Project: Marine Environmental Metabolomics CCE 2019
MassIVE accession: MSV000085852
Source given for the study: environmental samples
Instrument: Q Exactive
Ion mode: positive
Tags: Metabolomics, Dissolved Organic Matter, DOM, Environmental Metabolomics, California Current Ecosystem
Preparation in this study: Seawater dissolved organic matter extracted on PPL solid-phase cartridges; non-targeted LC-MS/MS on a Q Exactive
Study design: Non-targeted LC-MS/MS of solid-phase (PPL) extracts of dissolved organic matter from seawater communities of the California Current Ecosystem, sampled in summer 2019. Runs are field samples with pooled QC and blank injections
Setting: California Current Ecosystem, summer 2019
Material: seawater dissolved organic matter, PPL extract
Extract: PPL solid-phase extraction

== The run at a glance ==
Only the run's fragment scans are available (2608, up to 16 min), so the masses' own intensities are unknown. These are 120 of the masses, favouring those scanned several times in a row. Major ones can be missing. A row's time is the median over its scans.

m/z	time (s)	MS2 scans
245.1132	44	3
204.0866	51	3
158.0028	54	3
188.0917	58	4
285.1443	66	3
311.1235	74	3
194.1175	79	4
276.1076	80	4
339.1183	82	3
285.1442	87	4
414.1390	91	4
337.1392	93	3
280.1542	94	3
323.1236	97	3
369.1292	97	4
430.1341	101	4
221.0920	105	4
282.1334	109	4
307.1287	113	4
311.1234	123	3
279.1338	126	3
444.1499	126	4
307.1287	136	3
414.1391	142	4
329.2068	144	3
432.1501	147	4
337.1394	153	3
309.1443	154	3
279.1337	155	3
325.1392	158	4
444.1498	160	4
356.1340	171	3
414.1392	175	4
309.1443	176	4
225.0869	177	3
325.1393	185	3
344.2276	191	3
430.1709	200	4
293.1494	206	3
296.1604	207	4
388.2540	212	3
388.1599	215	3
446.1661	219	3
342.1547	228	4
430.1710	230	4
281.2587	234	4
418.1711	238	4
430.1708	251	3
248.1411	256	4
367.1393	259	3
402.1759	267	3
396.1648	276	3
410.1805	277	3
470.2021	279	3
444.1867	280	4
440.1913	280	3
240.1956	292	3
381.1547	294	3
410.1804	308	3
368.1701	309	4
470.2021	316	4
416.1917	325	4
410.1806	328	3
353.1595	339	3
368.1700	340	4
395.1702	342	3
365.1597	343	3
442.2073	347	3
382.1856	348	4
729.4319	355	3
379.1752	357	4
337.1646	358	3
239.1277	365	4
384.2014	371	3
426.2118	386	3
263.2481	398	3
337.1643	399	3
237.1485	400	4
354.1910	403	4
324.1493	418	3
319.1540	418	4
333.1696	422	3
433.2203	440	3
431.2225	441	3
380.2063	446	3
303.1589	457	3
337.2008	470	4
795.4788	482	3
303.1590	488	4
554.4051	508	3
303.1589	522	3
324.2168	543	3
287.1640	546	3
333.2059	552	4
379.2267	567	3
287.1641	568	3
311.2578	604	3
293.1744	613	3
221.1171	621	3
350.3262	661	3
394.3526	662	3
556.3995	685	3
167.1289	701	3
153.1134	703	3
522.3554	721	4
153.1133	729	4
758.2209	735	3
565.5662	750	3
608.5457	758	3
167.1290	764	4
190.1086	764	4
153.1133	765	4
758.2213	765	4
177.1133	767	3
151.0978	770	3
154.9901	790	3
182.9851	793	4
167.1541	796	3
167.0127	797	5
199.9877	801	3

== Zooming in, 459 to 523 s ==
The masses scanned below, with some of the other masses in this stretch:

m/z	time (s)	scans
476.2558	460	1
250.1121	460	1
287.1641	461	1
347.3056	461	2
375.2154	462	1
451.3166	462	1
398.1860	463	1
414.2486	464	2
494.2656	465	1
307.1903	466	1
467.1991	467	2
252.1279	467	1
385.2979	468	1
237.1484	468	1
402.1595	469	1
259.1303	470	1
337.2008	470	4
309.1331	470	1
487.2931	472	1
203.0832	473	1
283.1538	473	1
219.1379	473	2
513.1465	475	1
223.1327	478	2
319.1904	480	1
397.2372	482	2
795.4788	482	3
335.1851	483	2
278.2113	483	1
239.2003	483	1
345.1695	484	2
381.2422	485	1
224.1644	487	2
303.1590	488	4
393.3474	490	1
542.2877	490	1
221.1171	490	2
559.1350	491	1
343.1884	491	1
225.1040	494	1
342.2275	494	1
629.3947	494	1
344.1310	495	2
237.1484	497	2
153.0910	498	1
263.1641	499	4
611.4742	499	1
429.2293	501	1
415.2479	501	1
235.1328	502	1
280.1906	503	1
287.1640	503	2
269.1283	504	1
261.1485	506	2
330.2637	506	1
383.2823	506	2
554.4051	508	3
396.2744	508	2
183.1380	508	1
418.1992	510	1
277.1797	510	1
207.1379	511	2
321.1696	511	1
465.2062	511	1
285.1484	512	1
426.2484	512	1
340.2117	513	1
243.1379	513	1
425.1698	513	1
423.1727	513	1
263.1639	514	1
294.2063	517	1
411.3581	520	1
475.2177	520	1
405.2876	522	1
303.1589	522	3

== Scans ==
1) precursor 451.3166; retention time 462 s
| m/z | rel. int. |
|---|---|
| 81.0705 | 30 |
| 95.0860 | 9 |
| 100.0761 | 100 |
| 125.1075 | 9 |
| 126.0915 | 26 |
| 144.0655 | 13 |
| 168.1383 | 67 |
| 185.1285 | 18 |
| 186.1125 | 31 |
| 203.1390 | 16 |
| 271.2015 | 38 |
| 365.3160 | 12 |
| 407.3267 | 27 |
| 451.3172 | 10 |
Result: C25H43N2O5+; most likely C25H42N2O5 as [M+H]+. No structure assigned.
Annotated peaks: 81.0705: C6H9+; 95.0860: C7H11+; 100.0761: C5H10NO+; 125.1075: C7H13N2+; 126.0915: C7H12NO+; 144.0655: C6H10NO3+; 168.1383: C10H18NO+; 185.1285: C9H17N2O2+; 186.1125: C9H16NO3+; 203.1390: C9H19N2O3+; 271.2015: C14H27N2O3+; 407.3267: C24H43N2O3+ loss of CO2; 451.3172: C25H43N2O5+ precursor

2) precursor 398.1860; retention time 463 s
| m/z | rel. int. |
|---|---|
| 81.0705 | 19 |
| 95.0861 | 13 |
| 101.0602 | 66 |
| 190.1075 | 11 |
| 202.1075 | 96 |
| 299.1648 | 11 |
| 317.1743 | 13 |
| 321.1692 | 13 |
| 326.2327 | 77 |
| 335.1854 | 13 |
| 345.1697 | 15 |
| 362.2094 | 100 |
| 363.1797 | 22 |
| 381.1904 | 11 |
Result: Precursor loses HCl to 362.2094. Small ions: 101.0602 C5H9O2+, 95.0861 C7H11+, 81.0705 C6H9+.

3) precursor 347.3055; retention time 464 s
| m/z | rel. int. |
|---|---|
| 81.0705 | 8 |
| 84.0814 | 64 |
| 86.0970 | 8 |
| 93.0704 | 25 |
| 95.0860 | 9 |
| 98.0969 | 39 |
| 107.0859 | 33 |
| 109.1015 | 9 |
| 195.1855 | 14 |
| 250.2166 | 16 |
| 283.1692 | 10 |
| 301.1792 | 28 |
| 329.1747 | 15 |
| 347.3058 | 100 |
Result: Candidate ion formulas, none certain: C22H39N2O+, score 0.51. Top candidate: [M+H]+ of C22H38N2O. Assuming C22H39N2O+: assigned product ions: 250.2166 C16H28NO+, 195.1855 C12H23N2+, 109.1015 C8H13+, 107.0859 C8H11+, 98.0969 C6H12N+, 95.0860 C7H11+, 93.0704 C7H9+, 86.0970 C5H12N+, 84.0814 C5H10N+, 81.0705 C6H9+.

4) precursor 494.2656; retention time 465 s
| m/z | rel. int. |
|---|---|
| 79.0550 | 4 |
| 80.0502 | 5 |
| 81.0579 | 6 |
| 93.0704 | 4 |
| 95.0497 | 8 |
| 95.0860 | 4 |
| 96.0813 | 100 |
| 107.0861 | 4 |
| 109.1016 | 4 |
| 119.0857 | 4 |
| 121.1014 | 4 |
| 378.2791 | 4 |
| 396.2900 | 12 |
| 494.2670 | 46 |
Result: Precursor loses H3PO4 to 396.2900. Candidate ion formulas, none certain: C26H41NO6P+, score 0.74. Top candidate: [M+H]+ of C26H40NO6P. Assuming C26H41NO6P+: fragment formulas: 396.2900 C26H38NO2+, 109.1016 C8H13+, 107.0861 C8H11+, 96.0813 C6H10N+, 95.0497 C6H7O+, 80.0502 C5H6N+, 79.0550 C6H7+.

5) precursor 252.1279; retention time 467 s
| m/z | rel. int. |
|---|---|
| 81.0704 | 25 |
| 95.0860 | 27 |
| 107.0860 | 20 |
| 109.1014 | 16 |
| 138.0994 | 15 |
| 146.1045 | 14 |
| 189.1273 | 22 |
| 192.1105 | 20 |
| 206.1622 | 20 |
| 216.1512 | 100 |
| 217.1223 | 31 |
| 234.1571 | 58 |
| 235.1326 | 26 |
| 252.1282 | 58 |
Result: Precursor loses HCl to 216.1512. Small ions: 109.1014 C8H13+, 107.0860 C8H11+, 95.0860 C7H11+, 81.0704 C6H9+.

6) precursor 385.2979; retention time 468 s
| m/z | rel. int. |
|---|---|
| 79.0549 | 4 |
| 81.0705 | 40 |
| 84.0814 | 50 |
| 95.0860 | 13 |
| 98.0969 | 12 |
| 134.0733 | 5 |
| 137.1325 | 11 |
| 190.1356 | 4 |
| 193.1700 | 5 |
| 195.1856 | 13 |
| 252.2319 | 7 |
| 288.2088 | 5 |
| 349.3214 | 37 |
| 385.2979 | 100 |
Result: Precursor loses HCl to 349.3214. Small ions: 137.1325 C10H17+, 98.0969 C6H12N+, 95.0860 C7H11+, 84.0814 C5H10N+, 81.0705 C6H9+, 79.0549 C6H7+.

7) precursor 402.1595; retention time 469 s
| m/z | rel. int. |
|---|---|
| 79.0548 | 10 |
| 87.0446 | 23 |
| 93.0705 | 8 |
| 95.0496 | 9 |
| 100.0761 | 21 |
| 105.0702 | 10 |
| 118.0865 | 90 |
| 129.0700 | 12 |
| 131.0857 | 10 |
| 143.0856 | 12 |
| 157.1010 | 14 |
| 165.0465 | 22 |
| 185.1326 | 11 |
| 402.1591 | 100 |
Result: Small ions: 143.0856 C11H11+, 131.0857 C10H11+, 129.0700 C10H9+, 118.0865 C5H12NO2+, 105.0702 C8H9+, 100.0761 C5H10NO+, 95.0496 C6H7O+, 93.0705 C7H9+, 87.0446 C4H7O2+, 79.0548 C6H7+.

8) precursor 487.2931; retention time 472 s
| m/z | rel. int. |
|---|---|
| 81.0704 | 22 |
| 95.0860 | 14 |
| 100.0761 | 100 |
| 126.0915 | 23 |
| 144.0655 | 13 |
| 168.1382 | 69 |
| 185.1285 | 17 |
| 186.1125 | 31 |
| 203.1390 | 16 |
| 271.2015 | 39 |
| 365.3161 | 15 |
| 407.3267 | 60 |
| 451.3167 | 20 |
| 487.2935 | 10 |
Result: Small ions: 168.1382 C10H18NO+, 144.0655 C6H10NO3+, 126.0915 C7H12NO+, 100.0761 C5H10NO+, 95.0860 C7H11+, 81.0704 C6H9+.

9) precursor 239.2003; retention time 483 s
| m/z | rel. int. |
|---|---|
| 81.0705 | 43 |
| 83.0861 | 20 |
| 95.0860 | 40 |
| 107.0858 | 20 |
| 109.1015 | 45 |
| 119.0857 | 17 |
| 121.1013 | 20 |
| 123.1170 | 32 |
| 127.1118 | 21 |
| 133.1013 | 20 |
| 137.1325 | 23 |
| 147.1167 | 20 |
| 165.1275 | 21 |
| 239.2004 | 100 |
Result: C15H27O2+; most likely C15H26O2 as [M+H]+. No structure assigned.
Annotated peaks: 81.0705: C6H9+; 83.0861: C6H11+; 95.0860: C7H11+; 107.0858: C8H11+; 109.1015: C8H13+; 119.0857: C9H11+; 123.1170: C9H15+; 127.1118: C8H15O+; 137.1325: C10H17+; 165.1275: C11H17O+ loss of C4H10O; 239.2004: C15H27O2+ precursor

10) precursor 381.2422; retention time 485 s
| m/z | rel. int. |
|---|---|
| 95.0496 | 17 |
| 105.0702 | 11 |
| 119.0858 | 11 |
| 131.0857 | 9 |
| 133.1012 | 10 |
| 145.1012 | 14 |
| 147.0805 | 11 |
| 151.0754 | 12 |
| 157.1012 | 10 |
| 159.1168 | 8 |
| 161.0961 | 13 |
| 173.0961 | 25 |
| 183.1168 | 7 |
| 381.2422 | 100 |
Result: Level 3: related to the [M+H]+ ion of Gestodene, C#CC1(O)C=CC2C3CCC4=CC(=O)CCC4C3CCC21CC, with +C4H6O (+70.0419 Da). Ion C25H33O3+, neutral C25H32O3. The formula is firmer than the structure.
Annotated peaks: 105.0702: C8H9+; 119.0858: C9H11+; 131.0857: C10H11+; 147.0805: C10H11O+; 151.0754: C9H11O2+; 157.1012: C12H13+; 159.1168: C12H15+; 161.0961: C11H13O+; 173.0961: C12H13O+; 183.1168: C14H15+; 381.2422: C25H33O3+ precursor

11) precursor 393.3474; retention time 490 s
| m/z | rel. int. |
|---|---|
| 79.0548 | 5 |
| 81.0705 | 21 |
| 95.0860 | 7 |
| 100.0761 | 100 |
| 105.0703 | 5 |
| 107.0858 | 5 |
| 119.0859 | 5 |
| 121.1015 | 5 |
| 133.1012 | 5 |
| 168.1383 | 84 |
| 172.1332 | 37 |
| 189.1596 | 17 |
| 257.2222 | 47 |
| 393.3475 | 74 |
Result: Small ions: 172.1332 C9H18NO2+, 168.1383 C10H18NO+, 119.0859 C9H11+, 100.0761 C5H10NO+, 95.0860 C7H11+, 81.0705 C6H9+, 79.0548 C6H7+.

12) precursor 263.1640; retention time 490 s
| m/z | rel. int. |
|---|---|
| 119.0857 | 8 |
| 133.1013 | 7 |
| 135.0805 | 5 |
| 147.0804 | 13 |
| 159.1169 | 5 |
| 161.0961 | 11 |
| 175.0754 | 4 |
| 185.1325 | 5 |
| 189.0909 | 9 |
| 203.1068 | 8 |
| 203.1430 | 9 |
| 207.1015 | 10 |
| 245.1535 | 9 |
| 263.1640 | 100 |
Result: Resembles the [M+H-H2O]+ spectrum of Walleminone (C=C1CC(O)C(O)C(C)C(=O)CC2C1CC2(C)C, m/z 235.1693); the precursor differs by +CO. Ion formula C16H23O3+. The scaffold is a hypothesis.
Annotated peaks: 119.0857: C9H11+; 135.0805: C9H11O+; 147.0804: C10H11O+; 159.1169: C12H15+; 161.0961: C11H13O+; 175.0754: C11H11O2+ loss of C5H12O; 189.0909: C12H13O2+ loss of C4H10O; 203.1068: C13H15O2+ loss of C3H8O; 203.1430: C14H19O+ loss of C2H4O2; 207.1015: C12H15O3+ loss of C4H8; 245.1535: C16H21O2+ loss of H2O; 263.1640: C16H23O3+ precursor

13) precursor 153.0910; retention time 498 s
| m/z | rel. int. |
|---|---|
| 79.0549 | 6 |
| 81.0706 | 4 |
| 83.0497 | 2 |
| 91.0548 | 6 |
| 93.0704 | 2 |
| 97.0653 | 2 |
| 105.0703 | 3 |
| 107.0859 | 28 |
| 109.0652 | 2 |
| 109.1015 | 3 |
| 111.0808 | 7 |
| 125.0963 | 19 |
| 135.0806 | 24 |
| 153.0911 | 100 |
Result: Composition C9H13O2+; not identified further.
Annotated peaks: 79.0549: C6H7+ loss of C3H6O2; 81.0706: C6H9+ loss of C3H4O2; 83.0497: C5H7O+ loss of C4H6O; 91.0548: C7H7+ loss of C2H6O2; 93.0704: C7H9+ loss of C2H4O2; 97.0653: C6H9O+ loss of C3H4O; 105.0703: C8H9+ loss of CH4O2; 107.0859: C8H11+ loss of CH2O2; 109.0652: C7H9O+ loss of C2H4O; 109.1015: C8H13+ loss of CO2; 111.0808: C7H11O+ loss of C2H2O; 125.0963: C8H13O+ loss of CO; 135.0806: C9H11O+ loss of H2O; 153.0911: C9H13O2+ precursor

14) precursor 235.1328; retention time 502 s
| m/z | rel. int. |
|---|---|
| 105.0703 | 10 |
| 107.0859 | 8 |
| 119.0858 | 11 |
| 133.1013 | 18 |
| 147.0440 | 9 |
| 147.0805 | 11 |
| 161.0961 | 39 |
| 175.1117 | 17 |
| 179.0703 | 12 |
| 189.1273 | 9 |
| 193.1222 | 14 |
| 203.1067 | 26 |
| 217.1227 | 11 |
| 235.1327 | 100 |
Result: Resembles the [M+H]+ spectrum of Eremofortin B (CC(C)=C1CC2(C)C(=CC1=O)C1OC1C(O)C2C, m/z 249.1485); the precursor differs by -CH2. Likely C14H18O3, observed as [M+H]+. Treat the relationship as a lead only.
Annotated peaks: 105.0703: C8H9+; 107.0859: C8H11+; 119.0858: C9H11+; 147.0805: C10H11O+ loss of C4H8O2; 161.0961: C11H13O+ loss of C3H6O2; 175.1117: C12H15O+ loss of C2H4O2; 179.0703: C10H11O3+ loss of C4H8; 189.1273: C13H17O+ loss of CH2O2; 217.1227: C14H17O2+ loss of H2O; 235.1327: C14H19O3+ precursor

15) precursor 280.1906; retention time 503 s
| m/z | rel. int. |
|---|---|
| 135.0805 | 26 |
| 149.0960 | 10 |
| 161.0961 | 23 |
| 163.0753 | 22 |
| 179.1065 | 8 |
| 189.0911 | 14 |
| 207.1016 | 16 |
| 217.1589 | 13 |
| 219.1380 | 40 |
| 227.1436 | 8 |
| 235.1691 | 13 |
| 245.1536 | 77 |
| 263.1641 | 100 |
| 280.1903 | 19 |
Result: Composition C16H26NO3+; not identified further.
Annotated peaks: 135.0805: C9H11O+; 149.0960: C10H13O+; 161.0961: C11H13O+; 163.0753: C10H11O2+; 179.1065: C11H15O2+; 207.1016: C12H15O3+ loss of C4H11N; 217.1589: C15H21O+ loss of CH5NO2; 219.1380: C14H19O2+ loss of C2H7NO; 227.1436: C16H19O+ loss of 2 H2O + NH3; 235.1691: C15H23O2+ loss of CH3NO; 245.1536: C16H21O2+ loss of H2O + NH3; 263.1641: C16H23O3+ loss of NH3; 280.1903: C16H26NO3+ precursor

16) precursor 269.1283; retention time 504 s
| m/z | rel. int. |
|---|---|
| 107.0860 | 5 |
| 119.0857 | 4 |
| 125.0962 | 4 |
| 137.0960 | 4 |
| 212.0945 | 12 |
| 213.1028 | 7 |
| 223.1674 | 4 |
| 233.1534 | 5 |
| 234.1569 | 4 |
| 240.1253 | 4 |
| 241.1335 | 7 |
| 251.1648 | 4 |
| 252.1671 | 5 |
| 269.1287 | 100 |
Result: C16H17N2O2+; most likely C16H16N2O2 as [M+H]+. No structure assigned.
Annotated peaks: 107.0860: C8H11+; 119.0857: C9H11+; 125.0962: C8H13O+; 137.0960: C9H13O+; 212.0945: C13H12N2O+•; 213.1028: C13H13N2O+ loss of C3H4O; 241.1335: C15H17N2O+ loss of CO; 269.1287: C16H17N2O2+ precursor

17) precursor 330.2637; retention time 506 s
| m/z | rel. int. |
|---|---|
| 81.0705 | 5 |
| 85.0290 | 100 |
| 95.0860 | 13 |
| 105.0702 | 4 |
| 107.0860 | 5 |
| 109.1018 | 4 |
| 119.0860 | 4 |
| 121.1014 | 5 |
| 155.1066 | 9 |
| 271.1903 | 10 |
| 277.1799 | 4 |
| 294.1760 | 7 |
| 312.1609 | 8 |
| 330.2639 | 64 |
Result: Lipid: CAR 11:0 (C18H35NO4, [M+H]+).
Annotated peaks: 81.0705: C6H9+; 85.0290: C4H5O2+; 95.0860: C7H11+; 107.0860: C8H11+; 155.1066: C9H15O2+; 271.1903: C15H27O4+ loss of C3H9N; 330.2639: C18H36NO4+ precursor

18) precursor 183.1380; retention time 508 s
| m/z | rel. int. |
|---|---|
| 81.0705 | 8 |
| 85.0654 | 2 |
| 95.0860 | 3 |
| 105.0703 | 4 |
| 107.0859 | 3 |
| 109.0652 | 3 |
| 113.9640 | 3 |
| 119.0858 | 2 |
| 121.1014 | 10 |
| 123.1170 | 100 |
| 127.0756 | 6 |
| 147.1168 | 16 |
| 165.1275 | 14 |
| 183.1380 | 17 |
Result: Composition C11H19O2+; not identified further.
Annotated peaks: 81.0705: C6H9+; 123.1170: C9H15+ loss of C2H4O2; 127.0756: C7H11O2+ loss of C4H8; 147.1168: C11H15+ loss of 2 H2O; 165.1275: C11H17O+ loss of H2O; 183.1380: C11H19O2+ precursor

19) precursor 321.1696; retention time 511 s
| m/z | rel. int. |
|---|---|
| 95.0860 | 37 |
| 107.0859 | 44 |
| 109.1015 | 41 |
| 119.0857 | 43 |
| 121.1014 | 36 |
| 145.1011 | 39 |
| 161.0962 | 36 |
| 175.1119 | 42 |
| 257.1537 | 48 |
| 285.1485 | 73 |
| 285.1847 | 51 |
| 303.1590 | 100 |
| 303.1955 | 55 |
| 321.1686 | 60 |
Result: Precursor loses H2O to 303.1590, 2 H2O to 285.1485, CH2O2 + H2O to 257.1537, C6H10O4 to 175.1119. Small ions: 161.0962 C11H13O+, 119.0857 C9H11+, 109.1015 C8H13+, 107.0859 C8H11+, 95.0860 C7H11+.

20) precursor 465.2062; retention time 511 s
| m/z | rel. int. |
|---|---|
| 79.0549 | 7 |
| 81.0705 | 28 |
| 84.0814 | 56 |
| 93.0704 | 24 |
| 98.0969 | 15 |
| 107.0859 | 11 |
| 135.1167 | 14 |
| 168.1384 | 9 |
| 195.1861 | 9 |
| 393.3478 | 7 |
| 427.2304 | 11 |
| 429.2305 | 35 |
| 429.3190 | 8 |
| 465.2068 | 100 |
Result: Precursor loses HCl to 429.2305. Small ions: 168.1384 C10H18NO+, 135.1167 C10H15+, 107.0859 C8H11+, 98.0969 C6H12N+, 93.0704 C7H9+, 84.0814 C5H10N+, 81.0705 C6H9+, 79.0549 C6H7+.

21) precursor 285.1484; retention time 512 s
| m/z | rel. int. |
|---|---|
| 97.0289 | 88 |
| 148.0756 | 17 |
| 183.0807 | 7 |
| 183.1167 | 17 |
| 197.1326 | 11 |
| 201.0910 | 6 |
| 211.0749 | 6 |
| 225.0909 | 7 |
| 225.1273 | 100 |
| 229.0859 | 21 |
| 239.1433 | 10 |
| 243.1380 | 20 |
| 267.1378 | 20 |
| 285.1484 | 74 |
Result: Composition C18H21O3+; not identified further.
Annotated peaks: 97.0289: C5H5O2+; 183.0807: C13H11O+; 183.1167: C14H15+; 197.1326: C15H17+ loss of C3H4O3; 201.0910: C13H13O2+ loss of C5H8O; 225.0909: C15H13O2+ loss of C3H8O; 225.1273: C16H17O+ loss of C2H4O2; 229.0859: C14H13O3+ loss of C4H8; 239.1433: C17H19O+ loss of CH2O2; 243.1380: C16H19O2+ loss of C2H2O; 267.1378: C18H19O2+ loss of H2O; 285.1484: C18H21O3+ precursor

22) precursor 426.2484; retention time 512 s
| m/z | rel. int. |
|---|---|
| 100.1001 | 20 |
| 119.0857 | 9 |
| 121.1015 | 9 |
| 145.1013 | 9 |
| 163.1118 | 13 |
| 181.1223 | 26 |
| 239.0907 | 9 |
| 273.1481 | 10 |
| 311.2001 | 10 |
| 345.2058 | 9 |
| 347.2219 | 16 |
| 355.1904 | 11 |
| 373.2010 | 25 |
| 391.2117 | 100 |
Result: C22H36NO7+; most likely C22H32O7 as [M+NH4]+. No structure assigned.
Annotated peaks: 119.0857: C9H11+; 163.1118: C11H15O+; 181.1223: C11H17O2+; 347.2219: C21H31O4+ loss of CH5NO3; 355.1904: C22H27O4+; 373.2010: C22H29O5+ loss of 2 H2O + NH3; 391.2117: C22H31O6+ loss of H2O + NH3

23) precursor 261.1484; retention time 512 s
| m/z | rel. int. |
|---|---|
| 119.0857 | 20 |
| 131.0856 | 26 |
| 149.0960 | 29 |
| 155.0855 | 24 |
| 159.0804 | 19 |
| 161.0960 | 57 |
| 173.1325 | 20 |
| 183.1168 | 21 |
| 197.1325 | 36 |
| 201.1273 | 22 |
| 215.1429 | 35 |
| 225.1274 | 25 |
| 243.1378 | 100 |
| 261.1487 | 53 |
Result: Composition C16H21O3+; not identified further.
Annotated peaks: 119.0857: C9H11+; 131.0856: C10H11+; 149.0960: C10H13O+; 155.0855: C12H11+; 159.0804: C11H11O+; 161.0960: C11H13O+; 173.1325: C13H17+ loss of C3H4O3; 183.1168: C14H15+ loss of C2H6O3; 197.1325: C15H17+ loss of CH2O2 + H2O; 201.1273: C14H17O+ loss of C2H4O2; 215.1429: C15H19O+ loss of CH2O2; 225.1274: C16H17O+ loss of 2 H2O; 243.1378: C16H19O2+ loss of H2O; 261.1487: C16H21O3+ precursor

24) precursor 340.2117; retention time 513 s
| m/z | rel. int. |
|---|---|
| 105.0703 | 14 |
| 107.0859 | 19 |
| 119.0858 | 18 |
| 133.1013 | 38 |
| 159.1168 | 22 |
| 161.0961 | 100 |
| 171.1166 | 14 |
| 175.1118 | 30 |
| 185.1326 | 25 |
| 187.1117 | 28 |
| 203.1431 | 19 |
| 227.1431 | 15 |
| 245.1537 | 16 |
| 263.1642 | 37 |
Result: Composition C18H30NO5+; not identified further.
Annotated peaks: 105.0703: C8H9+; 107.0859: C8H11+; 119.0858: C9H11+; 159.1168: C12H15+; 161.0961: C11H13O+; 171.1166: C13H15+; 175.1118: C12H15O+; 185.1326: C14H17+; 187.1117: C13H15O+; 203.1431: C14H19O+; 227.1431: C16H19O+; 245.1537: C16H21O2+; 263.1642: C16H23O3+ loss of C2H7NO2

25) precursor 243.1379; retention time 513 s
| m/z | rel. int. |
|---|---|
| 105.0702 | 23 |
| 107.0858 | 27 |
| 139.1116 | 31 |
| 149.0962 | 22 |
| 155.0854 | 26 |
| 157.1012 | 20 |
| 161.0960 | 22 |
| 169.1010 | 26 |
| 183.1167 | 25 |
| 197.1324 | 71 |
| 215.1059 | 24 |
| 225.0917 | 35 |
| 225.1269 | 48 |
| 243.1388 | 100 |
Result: Composition C16H19O2+; not identified further.
Annotated peaks: 105.0702: C8H9+; 107.0858: C8H11+; 139.1116: C9H15O+; 149.0962: C10H13O+ loss of C6H6O; 155.0854: C12H11+ loss of C4H8O2; 157.1012: C12H13+ loss of C4H6O2; 161.0960: C11H13O+ loss of C5H6O; 169.1010: C13H13+ loss of C3H6O2; 183.1167: C14H15+ loss of C2H4O2; 197.1324: C15H17+ loss of CH2O2; 243.1388: C16H19O2+ precursor

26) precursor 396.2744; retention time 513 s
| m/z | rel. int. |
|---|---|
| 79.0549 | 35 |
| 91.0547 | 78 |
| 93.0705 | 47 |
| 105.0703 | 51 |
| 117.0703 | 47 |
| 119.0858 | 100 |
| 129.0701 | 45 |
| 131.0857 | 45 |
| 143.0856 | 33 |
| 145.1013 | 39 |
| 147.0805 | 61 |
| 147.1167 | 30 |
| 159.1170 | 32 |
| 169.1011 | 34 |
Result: C22H38NO5+; most likely C22H34O5 as [M+NH4]+. No structure assigned.
Annotated peaks: 79.0549: C6H7+; 91.0547: C7H7+; 93.0705: C7H9+; 105.0703: C8H9+; 117.0703: C9H9+; 119.0858: C9H11+; 129.0701: C10H9+; 131.0857: C10H11+; 143.0856: C11H11+; 147.0805: C10H11O+; 147.1167: C11H15+; 159.1170: C12H15+; 169.1011: C13H13+

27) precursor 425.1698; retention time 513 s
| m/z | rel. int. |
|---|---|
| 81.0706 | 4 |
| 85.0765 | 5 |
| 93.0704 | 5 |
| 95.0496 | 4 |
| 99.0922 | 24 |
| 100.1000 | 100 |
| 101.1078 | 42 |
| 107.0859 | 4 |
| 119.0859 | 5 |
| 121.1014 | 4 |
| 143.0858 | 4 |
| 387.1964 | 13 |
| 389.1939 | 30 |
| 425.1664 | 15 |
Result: Precursor loses HCl to 389.1939. Small ions: 119.0859 C9H11+, 101.1078 C5H13N2+, 99.0922 C5H11N2+. Candidate ion formulas, none certain: C23H25N2O6+, score 0.16.

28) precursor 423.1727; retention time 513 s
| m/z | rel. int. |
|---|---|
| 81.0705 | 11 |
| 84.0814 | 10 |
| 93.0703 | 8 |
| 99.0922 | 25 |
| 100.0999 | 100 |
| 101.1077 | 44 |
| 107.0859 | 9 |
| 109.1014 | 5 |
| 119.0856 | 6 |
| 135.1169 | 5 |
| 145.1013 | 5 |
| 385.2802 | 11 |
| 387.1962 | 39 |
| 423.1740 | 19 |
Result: Precursor loses HCl to 387.1962. Small ions: 135.1169 C10H15+, 119.0856 C9H11+, 109.1014 C8H13+, 107.0859 C8H11+, 101.1077 C5H13N2+, 99.0922 C5H11N2+, 93.0703 C7H9+, 84.0814 C5H10N+, 81.0705 C6H9+.

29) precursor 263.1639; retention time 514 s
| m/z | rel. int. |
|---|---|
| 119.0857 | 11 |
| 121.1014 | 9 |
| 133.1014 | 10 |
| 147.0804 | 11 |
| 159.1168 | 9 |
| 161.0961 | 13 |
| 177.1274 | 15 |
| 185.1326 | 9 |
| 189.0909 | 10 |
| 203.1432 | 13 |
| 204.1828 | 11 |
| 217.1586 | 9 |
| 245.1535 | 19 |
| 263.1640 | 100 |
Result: Composition C16H23O3+; not identified further.
Annotated peaks: 119.0857: C9H11+; 147.0804: C10H11O+; 159.1168: C12H15+; 161.0961: C11H13O+; 177.1274: C12H17O+ loss of C4H6O2; 185.1326: C14H17+ loss of C2H6O3; 189.0909: C12H13O2+ loss of C4H10O; 203.1432: C14H19O+ loss of C2H4O2; 217.1586: C15H21O+ loss of CH2O2; 245.1535: C16H21O2+ loss of H2O; 263.1640: C16H23O3+ precursor

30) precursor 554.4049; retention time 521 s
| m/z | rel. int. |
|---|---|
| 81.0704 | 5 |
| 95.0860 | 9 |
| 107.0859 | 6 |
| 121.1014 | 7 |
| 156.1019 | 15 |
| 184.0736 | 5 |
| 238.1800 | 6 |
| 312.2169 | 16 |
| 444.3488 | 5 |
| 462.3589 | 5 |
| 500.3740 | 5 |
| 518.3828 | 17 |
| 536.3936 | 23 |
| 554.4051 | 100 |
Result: C31H56NO7+; most likely C31H55NO7 as [M+H]+. No structure assigned.
Annotated peaks: 81.0704: C6H9+; 95.0860: C7H11+; 107.0859: C8H11+; 156.1019: C8H14NO2+; 238.1800: C14H24NO2+; 312.2169: C17H30NO4+; 444.3488: C28H46NO3+; 462.3589: C28H48NO4+ loss of C3H8O3; 500.3740: C31H50NO4+ loss of 3 H2O; 554.4051: C31H56NO7+ precursor

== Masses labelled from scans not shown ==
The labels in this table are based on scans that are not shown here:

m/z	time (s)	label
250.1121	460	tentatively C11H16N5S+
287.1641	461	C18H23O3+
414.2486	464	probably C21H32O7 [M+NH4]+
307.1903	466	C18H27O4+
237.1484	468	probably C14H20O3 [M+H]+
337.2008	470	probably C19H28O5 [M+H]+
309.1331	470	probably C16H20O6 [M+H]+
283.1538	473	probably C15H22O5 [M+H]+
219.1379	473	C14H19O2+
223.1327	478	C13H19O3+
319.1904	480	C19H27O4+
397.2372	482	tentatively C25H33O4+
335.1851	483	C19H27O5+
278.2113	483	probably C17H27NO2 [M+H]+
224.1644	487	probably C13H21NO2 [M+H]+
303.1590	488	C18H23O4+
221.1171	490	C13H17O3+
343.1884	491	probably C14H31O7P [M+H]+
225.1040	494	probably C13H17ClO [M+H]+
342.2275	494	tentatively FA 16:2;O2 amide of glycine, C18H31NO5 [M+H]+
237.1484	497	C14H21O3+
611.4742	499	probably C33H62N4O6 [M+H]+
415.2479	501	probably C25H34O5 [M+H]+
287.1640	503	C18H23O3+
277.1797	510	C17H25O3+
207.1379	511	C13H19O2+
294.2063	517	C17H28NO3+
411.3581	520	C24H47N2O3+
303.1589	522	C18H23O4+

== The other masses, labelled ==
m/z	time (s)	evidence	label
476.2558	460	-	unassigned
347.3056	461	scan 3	unassigned
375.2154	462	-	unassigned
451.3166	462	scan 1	probably C25H42N2O5 [M+H]+
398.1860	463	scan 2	unassigned
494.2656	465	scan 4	unassigned
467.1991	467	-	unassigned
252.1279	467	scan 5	unassigned
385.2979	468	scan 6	unassigned
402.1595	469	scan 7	unassigned
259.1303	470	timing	probably [M+Na]+ of the molecule that gives 237.1484 (C14H20O3)
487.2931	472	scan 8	unassigned
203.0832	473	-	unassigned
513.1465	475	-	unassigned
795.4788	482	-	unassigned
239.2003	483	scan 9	probably C15H26O2 [M+H]+
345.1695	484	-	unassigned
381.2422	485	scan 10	probably C25H32O3 [M+H]+
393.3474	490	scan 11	unassigned
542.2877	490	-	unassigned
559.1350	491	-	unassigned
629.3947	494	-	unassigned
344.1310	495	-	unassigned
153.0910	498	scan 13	C9H13O2+
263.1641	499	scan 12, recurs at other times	C16H23O3+ (perhaps background, or a peak's tail)
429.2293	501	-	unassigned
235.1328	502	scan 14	probably C14H18O3 [M+H]+
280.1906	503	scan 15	C16H26NO3+
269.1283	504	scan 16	probably C16H16N2O2 [M+H]+
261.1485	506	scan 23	C16H21O3+
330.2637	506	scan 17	CAR 11:0, C18H35NO4 [M+H]+
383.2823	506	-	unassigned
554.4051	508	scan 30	probably C31H55NO7 [M+H]+
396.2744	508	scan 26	probably C22H34O5 [M+NH4]+
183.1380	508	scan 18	C11H19O2+
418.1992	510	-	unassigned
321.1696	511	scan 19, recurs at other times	unassigned (perhaps background, or a peak's tail)
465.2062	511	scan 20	unassigned
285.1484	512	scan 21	C18H21O3+
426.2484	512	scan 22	probably C22H32O7 [M+NH4]+
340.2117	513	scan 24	C18H30NO5+
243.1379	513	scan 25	C16H19O2+
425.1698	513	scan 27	unassigned
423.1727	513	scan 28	unassigned
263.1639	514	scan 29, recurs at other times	C16H23O3+ (perhaps background, or a peak's tail)
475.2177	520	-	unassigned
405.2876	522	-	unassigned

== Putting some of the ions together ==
- At 468 s, 2 masses probably come from one molecule, C14H20O3: 237.1484 [M+H]+ and 259.1303 [M+Na]+.